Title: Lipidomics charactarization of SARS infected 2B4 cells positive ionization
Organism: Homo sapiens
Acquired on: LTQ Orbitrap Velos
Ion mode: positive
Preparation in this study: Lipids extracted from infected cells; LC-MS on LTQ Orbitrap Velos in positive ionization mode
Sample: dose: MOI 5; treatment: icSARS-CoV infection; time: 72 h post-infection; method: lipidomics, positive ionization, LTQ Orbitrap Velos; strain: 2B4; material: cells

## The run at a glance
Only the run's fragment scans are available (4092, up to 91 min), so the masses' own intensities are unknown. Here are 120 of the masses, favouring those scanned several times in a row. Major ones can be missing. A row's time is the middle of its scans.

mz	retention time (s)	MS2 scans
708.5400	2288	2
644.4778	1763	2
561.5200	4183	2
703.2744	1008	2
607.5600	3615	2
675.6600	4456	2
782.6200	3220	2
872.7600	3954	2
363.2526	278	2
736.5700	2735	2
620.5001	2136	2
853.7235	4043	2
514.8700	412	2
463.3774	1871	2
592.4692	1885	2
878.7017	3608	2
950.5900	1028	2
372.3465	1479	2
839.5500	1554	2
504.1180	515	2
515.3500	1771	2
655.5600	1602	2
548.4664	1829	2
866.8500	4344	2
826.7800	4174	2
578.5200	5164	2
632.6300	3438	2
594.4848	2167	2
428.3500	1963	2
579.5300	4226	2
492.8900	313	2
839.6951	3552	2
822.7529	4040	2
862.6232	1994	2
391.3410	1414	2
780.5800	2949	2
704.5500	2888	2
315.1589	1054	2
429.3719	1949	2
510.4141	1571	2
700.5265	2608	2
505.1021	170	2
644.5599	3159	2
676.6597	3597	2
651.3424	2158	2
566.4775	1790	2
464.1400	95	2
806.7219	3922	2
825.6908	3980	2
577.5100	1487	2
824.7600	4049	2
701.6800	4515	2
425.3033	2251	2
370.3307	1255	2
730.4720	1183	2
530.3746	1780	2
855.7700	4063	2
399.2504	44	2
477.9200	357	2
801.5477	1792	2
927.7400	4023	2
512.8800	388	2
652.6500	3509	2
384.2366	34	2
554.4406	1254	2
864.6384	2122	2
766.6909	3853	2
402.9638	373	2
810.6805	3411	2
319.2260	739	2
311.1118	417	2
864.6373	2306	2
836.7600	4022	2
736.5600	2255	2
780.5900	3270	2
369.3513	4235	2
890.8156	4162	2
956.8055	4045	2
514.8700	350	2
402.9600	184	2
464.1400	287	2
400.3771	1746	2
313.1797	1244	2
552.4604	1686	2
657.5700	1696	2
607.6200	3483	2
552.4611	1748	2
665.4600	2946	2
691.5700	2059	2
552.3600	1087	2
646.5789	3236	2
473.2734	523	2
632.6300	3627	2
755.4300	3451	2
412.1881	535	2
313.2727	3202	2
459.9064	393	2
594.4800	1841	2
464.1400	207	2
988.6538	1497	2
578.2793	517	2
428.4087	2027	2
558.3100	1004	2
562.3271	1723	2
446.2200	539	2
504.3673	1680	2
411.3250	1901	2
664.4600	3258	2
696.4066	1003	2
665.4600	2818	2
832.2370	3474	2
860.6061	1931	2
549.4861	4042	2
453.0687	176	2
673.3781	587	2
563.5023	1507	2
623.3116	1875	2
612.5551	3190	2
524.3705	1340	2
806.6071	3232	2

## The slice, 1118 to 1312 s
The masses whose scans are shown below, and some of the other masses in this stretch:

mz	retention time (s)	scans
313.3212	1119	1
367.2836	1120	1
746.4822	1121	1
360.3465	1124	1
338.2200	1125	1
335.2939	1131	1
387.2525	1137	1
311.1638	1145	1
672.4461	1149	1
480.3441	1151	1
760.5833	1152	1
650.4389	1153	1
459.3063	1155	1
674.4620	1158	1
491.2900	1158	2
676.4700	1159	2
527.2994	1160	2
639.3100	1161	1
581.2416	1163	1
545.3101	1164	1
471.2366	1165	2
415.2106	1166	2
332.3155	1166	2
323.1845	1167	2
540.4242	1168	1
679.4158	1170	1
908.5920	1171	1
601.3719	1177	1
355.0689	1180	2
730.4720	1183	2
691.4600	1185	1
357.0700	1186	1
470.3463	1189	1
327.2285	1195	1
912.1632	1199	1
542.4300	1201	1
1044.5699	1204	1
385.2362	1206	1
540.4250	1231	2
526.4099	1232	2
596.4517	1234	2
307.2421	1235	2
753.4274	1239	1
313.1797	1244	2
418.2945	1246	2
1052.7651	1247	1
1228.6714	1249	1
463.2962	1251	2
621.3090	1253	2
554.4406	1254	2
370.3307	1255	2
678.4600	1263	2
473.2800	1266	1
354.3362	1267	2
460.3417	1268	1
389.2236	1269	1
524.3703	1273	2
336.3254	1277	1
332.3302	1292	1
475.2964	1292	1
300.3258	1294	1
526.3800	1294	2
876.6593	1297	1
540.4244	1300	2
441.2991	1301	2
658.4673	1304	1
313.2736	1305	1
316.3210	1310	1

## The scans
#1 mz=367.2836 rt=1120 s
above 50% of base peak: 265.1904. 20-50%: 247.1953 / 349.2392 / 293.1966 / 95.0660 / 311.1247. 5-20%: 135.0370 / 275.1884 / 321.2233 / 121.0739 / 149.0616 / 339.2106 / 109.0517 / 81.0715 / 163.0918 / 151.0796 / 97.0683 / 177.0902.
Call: Tentative composition C22H39O4+. This scan alone may not settle the call. Much of the strong signal is not assigned to this ion.

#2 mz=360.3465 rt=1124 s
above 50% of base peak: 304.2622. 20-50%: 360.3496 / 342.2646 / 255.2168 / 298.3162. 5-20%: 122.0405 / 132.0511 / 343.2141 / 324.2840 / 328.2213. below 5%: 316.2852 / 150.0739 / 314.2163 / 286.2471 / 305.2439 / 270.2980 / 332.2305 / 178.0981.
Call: Tentative composition C21H46NO3+. This scan alone may not settle the call. Much of the strong signal is not assigned to this ion.

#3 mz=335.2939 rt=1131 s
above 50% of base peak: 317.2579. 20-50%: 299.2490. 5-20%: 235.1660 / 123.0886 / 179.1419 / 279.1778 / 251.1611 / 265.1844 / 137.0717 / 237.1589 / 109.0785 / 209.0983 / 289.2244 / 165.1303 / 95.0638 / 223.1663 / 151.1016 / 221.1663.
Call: The ion is C22H39O2+. This scan alone may not settle the call. Much of the strong signal is not assigned to this ion.

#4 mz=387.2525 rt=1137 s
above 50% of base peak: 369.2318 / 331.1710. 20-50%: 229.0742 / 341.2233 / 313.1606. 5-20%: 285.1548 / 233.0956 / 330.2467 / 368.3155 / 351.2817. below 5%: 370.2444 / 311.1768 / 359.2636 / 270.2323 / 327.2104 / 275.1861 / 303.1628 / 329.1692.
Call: Tentative composition C24H35O4+. This scan alone may not settle the call. Much of the strong signal is not assigned to this ion.

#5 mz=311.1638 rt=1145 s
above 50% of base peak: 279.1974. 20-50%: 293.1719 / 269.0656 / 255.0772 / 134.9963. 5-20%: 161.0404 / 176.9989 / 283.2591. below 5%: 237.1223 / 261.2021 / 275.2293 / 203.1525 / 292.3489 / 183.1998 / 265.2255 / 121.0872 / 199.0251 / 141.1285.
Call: The ion is C20H23O3+. This scan alone may not settle the call. Much of the strong signal is not assigned to this ion.

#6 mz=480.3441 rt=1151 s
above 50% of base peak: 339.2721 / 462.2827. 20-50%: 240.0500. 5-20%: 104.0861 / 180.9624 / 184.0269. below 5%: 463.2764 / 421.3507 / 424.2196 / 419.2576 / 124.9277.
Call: The ion is C24H51NO6P+. This scan alone may not settle the call.

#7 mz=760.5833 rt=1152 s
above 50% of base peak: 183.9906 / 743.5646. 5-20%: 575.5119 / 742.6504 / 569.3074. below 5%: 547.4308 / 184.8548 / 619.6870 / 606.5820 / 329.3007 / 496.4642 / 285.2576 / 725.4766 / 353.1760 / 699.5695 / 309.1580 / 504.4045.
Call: Tentative composition C42H83NO8P+. This scan alone may not settle the call.

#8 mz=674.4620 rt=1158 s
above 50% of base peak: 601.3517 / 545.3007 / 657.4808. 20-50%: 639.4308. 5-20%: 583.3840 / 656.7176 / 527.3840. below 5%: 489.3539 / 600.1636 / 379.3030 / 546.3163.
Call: Tentative composition C39H64NO8+. This scan alone may not settle the call. Much of the strong signal is not assigned to this ion.

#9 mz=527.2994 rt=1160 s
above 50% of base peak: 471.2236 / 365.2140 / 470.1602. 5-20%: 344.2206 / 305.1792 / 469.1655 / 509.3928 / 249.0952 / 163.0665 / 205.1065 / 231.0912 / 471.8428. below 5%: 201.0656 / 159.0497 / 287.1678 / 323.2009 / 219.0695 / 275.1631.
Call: Tentative composition C31H43O7+. This scan alone may not settle the call. Much of the strong signal is not assigned to this ion.

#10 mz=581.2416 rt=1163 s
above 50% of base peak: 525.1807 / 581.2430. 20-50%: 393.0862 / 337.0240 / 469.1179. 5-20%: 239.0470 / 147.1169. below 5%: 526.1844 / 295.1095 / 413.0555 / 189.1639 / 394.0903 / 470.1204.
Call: Mass differences fit C4H8 to 525.1807. Fragments with one fitting formula: 147.1169 C11H15+. Ranked ion formulas (unconfirmed): C30H37N4O6S+ 0.08. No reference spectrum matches.

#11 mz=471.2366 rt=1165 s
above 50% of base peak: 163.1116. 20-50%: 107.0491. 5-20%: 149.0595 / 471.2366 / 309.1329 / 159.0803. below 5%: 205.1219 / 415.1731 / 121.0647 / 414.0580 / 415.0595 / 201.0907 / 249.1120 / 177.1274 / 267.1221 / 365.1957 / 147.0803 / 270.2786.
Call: The ion is C27H35O7+.
Annotated peaks: 107.0491 C7H7O+; 149.0595 C9H9O2+; 159.0803 C11H11O+; 163.1116 C11H15O+; 309.1329 C16H21O6+; 471.2366 C27H35O7+ precursor

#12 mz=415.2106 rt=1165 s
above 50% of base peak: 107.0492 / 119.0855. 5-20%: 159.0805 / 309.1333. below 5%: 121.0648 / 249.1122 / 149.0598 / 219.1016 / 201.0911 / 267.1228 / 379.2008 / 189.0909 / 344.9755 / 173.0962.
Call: The ion is C24H31O6+.
Annotated peaks: 107.0492 C7H7O+; 119.0855 C9H11+; 121.0648 C8H9O+; 159.0805 C11H11O+; 249.1122 C14H17O4+; 309.1333 C16H21O6+

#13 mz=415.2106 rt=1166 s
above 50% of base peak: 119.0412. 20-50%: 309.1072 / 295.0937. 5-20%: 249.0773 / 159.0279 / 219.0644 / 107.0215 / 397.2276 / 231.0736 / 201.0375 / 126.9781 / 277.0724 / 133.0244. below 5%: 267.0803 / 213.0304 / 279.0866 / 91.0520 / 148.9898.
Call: The ion is C24H31O6+. This scan alone may not settle the call. Much of the strong signal is not assigned to this ion.

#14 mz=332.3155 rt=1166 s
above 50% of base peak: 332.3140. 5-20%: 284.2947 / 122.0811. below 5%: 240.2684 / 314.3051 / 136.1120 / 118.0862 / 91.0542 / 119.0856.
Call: Tentative composition C19H42NO3+.
Annotated peaks: 91.0542 C7H7+; 118.0862 C5H12NO2+; 119.0856 C9H11+; 122.0811 C4H12NO3+; 136.1120 C9H14N+; 240.2684 C16H34N+; 284.2947 C18H38NO+; 314.3051 C19H40NO2+; 332.3140 C19H42NO3+ precursor

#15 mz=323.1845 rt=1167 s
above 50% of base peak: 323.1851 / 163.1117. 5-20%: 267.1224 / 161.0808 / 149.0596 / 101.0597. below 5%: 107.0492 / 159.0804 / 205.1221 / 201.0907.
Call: Tentative composition C18H27O5+.
Annotated peaks: 101.0597 C5H9O2+; 107.0492 C7H7O+; 149.0596 C9H9O2+; 161.0808 C7H13O4+; 163.1117 C11H15O+; 267.1224 C14H19O5+; 323.1851 C18H27O5+ precursor
Ranked candidates for C18H26O5 [M+H]+: CC(C)(C)c1cc(CCC(=O)OCC2(CO)COC2)ccc1O (in silico) 14%; none of these 86%

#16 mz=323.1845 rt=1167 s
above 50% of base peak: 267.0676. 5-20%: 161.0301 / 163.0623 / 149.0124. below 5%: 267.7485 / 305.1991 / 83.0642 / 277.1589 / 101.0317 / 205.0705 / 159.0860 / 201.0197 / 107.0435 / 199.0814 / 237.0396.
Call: Tentative composition C18H27O5+. This scan alone may not settle the call. Much of the strong signal is not assigned to this ion.

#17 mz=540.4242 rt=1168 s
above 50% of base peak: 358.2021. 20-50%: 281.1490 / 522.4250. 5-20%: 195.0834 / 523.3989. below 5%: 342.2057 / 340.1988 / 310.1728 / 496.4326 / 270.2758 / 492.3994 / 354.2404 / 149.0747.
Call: Tentative composition C31H58NO6+. This scan alone may not settle the call. Much of the strong signal is not assigned to this ion.

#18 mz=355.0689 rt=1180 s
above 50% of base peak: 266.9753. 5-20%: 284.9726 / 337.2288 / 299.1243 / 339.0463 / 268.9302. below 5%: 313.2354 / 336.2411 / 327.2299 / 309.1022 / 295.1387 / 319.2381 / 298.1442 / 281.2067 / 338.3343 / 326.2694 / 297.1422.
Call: Reads as inorganic or metal-containing ion. This scan alone may not settle the call.

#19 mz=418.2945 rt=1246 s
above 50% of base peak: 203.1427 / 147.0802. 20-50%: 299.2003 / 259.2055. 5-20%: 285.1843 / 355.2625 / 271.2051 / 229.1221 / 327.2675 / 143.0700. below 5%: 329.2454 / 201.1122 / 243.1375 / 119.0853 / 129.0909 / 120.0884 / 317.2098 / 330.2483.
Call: The ion is C25H40NO4+.
Annotated peaks: 143.0700 C7H11O3+; 147.0802 C10H11O+; 203.1427 C14H19O+; 229.1221 C15H17O2+; 259.2055 C18H27O+; 271.2051 C19H27O+; 285.1843 C19H25O2+; 299.2003 C20H27O2+; 327.2675 C23H35O+; 355.2625 C24H35O2+

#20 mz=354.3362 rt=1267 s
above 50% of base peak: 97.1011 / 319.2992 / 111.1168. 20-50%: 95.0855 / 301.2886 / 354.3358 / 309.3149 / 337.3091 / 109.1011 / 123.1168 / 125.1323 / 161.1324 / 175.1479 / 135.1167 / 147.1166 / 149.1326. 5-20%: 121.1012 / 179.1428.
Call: Ion C22H44NO2+, likely [M+H]+ of C22H43NO2; structure open.
Annotated peaks: 95.0855 C7H11+; 97.1011 C7H13+; 109.1011 C8H13+; 111.1168 C8H15+; 121.1012 C9H13+; 123.1168 C9H15+; 125.1323 C9H17+; 135.1167 C10H15+; 147.1166 C11H15+; 149.1326 C11H17+; 161.1324 C12H17+; 175.1479 C13H19+; 179.1428 C12H19O+; 301.2886 C22H37+; 309.3149 C21H41O+; 319.2992 C22H39O+; 337.3091 C22H41O2+; 354.3358 C22H44NO2+ precursor

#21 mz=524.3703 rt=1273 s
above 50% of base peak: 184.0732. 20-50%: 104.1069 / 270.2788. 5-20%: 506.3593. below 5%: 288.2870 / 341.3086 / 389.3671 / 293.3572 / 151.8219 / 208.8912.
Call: lysophosphatidylcholine; LPC 18:0; C26H54NO7P; [M+H]+.
Annotated peaks: 104.1069 C5H14NO+; 184.0732 C5H15NO4P+; 270.2788 C17H36NO+; 506.3593 C26H53NO6P+

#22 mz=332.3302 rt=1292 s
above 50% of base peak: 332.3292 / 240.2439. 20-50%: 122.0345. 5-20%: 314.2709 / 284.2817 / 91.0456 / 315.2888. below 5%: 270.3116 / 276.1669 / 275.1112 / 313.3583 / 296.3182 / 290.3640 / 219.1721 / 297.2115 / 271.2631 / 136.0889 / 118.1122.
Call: The ion is C23H42N+. This scan alone may not settle the call. Much of the strong signal is not assigned to this ion.

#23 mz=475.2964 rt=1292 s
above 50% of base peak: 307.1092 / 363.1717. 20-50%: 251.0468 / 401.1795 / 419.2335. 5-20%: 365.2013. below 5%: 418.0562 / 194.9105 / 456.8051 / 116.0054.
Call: Ion C28H44O4P+, likely [M+H]+ of C28H43O4P; structure open.
Annotated peaks: 251.0468 C12H12O4P+; 307.1092 C16H20O4P+; 363.1717 C20H28O4P+; 419.2335 C24H36O4P+
Ranked candidates for C28H43O4P [M+H]+: bis(2,4-ditert-butylphenyl) hydrogen phosphate, CC(C)(C)c1ccc(OP(=O)(O)Oc2ccc(C(C)(C)C)cc2C(C)(C)C)c(C(C)(C)C)c1 35%; none of these 65%

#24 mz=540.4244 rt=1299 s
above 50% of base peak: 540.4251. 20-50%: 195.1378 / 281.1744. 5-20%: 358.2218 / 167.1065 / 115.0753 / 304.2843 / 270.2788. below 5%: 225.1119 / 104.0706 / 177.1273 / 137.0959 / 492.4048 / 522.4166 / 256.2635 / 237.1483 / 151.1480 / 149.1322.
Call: Tentative composition C31H58NO6+.
Annotated peaks: 104.0706 C4H10NO2+; 115.0753 C6H11O2+; 137.0959 C9H13O+; 149.1322 C11H17+; 151.1480 C11H19+; 167.1065 C10H15O2+; 177.1273 C12H17O+; 195.1378 C12H19O2+; 225.1119 C12H17O4+; 237.1483 C14H21O3+; 256.2635 C16H34NO+; 270.2788 C17H36NO+; 281.1744 C16H25O4+; 304.2843 C17H38NO3+; 358.2218 C18H32NO6+; 492.4048 C30H54NO4+; 522.4166 C31H56NO5+; 540.4251 C31H58NO6+ precursor

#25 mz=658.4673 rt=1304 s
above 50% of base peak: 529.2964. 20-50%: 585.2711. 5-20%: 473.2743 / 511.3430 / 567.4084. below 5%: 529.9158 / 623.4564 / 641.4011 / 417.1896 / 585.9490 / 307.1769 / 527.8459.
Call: The ion is C39H64NO7+. This scan alone may not settle the call. Much of the strong signal is not assigned to this ion.

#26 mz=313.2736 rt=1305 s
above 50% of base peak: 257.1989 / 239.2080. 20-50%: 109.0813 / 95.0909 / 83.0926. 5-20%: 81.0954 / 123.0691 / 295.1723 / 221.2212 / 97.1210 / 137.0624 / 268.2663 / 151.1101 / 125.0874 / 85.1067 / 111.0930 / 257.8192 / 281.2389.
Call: The ion is C19H37O3+. This scan alone may not settle the call. Much of the strong signal is not assigned to this ion.

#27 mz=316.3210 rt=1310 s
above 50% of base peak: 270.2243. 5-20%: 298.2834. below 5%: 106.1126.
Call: Tentative composition C19H42NO2+. Much of the strong signal is not assigned to this ion.

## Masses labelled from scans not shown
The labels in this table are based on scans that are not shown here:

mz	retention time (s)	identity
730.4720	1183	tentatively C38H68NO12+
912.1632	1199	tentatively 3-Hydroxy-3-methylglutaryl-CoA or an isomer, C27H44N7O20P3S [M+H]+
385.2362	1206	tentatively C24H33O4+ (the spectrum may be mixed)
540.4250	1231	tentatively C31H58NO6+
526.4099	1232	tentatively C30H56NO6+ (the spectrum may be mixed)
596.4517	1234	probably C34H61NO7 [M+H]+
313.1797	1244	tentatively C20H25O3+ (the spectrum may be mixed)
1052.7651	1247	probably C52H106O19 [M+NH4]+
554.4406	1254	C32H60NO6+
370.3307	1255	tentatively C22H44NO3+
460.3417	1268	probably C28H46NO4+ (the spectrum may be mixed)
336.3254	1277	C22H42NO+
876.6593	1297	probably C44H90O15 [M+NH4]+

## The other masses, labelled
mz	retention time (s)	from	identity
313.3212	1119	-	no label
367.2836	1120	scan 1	tentatively C22H39O4+ (the spectrum may be mixed)
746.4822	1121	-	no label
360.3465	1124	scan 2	tentatively C21H46NO3+ (the spectrum may be mixed)
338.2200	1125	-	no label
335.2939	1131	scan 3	probably C22H39O2+ (the spectrum may be mixed)
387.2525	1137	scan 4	tentatively C24H35O4+ (the spectrum may be mixed)
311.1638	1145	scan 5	probably C20H23O3+ (the spectrum may be mixed)
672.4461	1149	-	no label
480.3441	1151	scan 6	probably C24H51NO6P+
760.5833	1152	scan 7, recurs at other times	tentatively C42H83NO8P+ (perhaps background, or a peak's tail)
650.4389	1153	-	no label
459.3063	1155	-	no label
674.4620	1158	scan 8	tentatively C39H64NO8+ (the spectrum may be mixed)
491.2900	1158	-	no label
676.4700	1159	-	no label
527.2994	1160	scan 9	tentatively C31H43O7+ (the spectrum may be mixed)
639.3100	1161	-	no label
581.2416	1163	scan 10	no label
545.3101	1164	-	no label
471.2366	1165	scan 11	C27H35O7+
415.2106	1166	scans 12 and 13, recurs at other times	C24H31O6+ (perhaps background, or a peak's tail)
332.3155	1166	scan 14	tentatively C19H42NO3+
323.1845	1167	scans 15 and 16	tentatively C18H27O5+
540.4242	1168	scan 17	tentatively C31H58NO6+ (the spectrum may be mixed)
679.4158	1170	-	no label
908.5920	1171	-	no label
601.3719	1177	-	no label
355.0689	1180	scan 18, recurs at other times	probably an inorganic or metal-containing ion (perhaps background, or a peak's tail)
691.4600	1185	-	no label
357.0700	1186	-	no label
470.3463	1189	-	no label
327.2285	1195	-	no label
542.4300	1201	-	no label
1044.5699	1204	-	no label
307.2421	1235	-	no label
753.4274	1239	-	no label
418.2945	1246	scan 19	C25H40NO4+
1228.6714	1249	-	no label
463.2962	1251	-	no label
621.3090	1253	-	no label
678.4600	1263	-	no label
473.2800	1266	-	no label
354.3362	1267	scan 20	probably C22H43NO2 [M+H]+
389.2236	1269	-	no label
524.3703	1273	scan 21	LPC 18:0, C26H54NO7P [M+H]+
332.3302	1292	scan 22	probably C23H42N+ (the spectrum may be mixed)
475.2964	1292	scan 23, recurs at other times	probably C28H43O4P [M+H]+ (perhaps background, or a peak's tail)
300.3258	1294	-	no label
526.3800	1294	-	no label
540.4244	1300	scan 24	tentatively C31H58NO6+
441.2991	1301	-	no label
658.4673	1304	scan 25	probably C39H64NO7+ (the spectrum may be mixed)
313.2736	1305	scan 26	probably C19H37O3+ (the spectrum may be mixed)
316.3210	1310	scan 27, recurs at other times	tentatively C19H42NO2+ (the spectrum may be mixed) (perhaps background, or a peak's tail)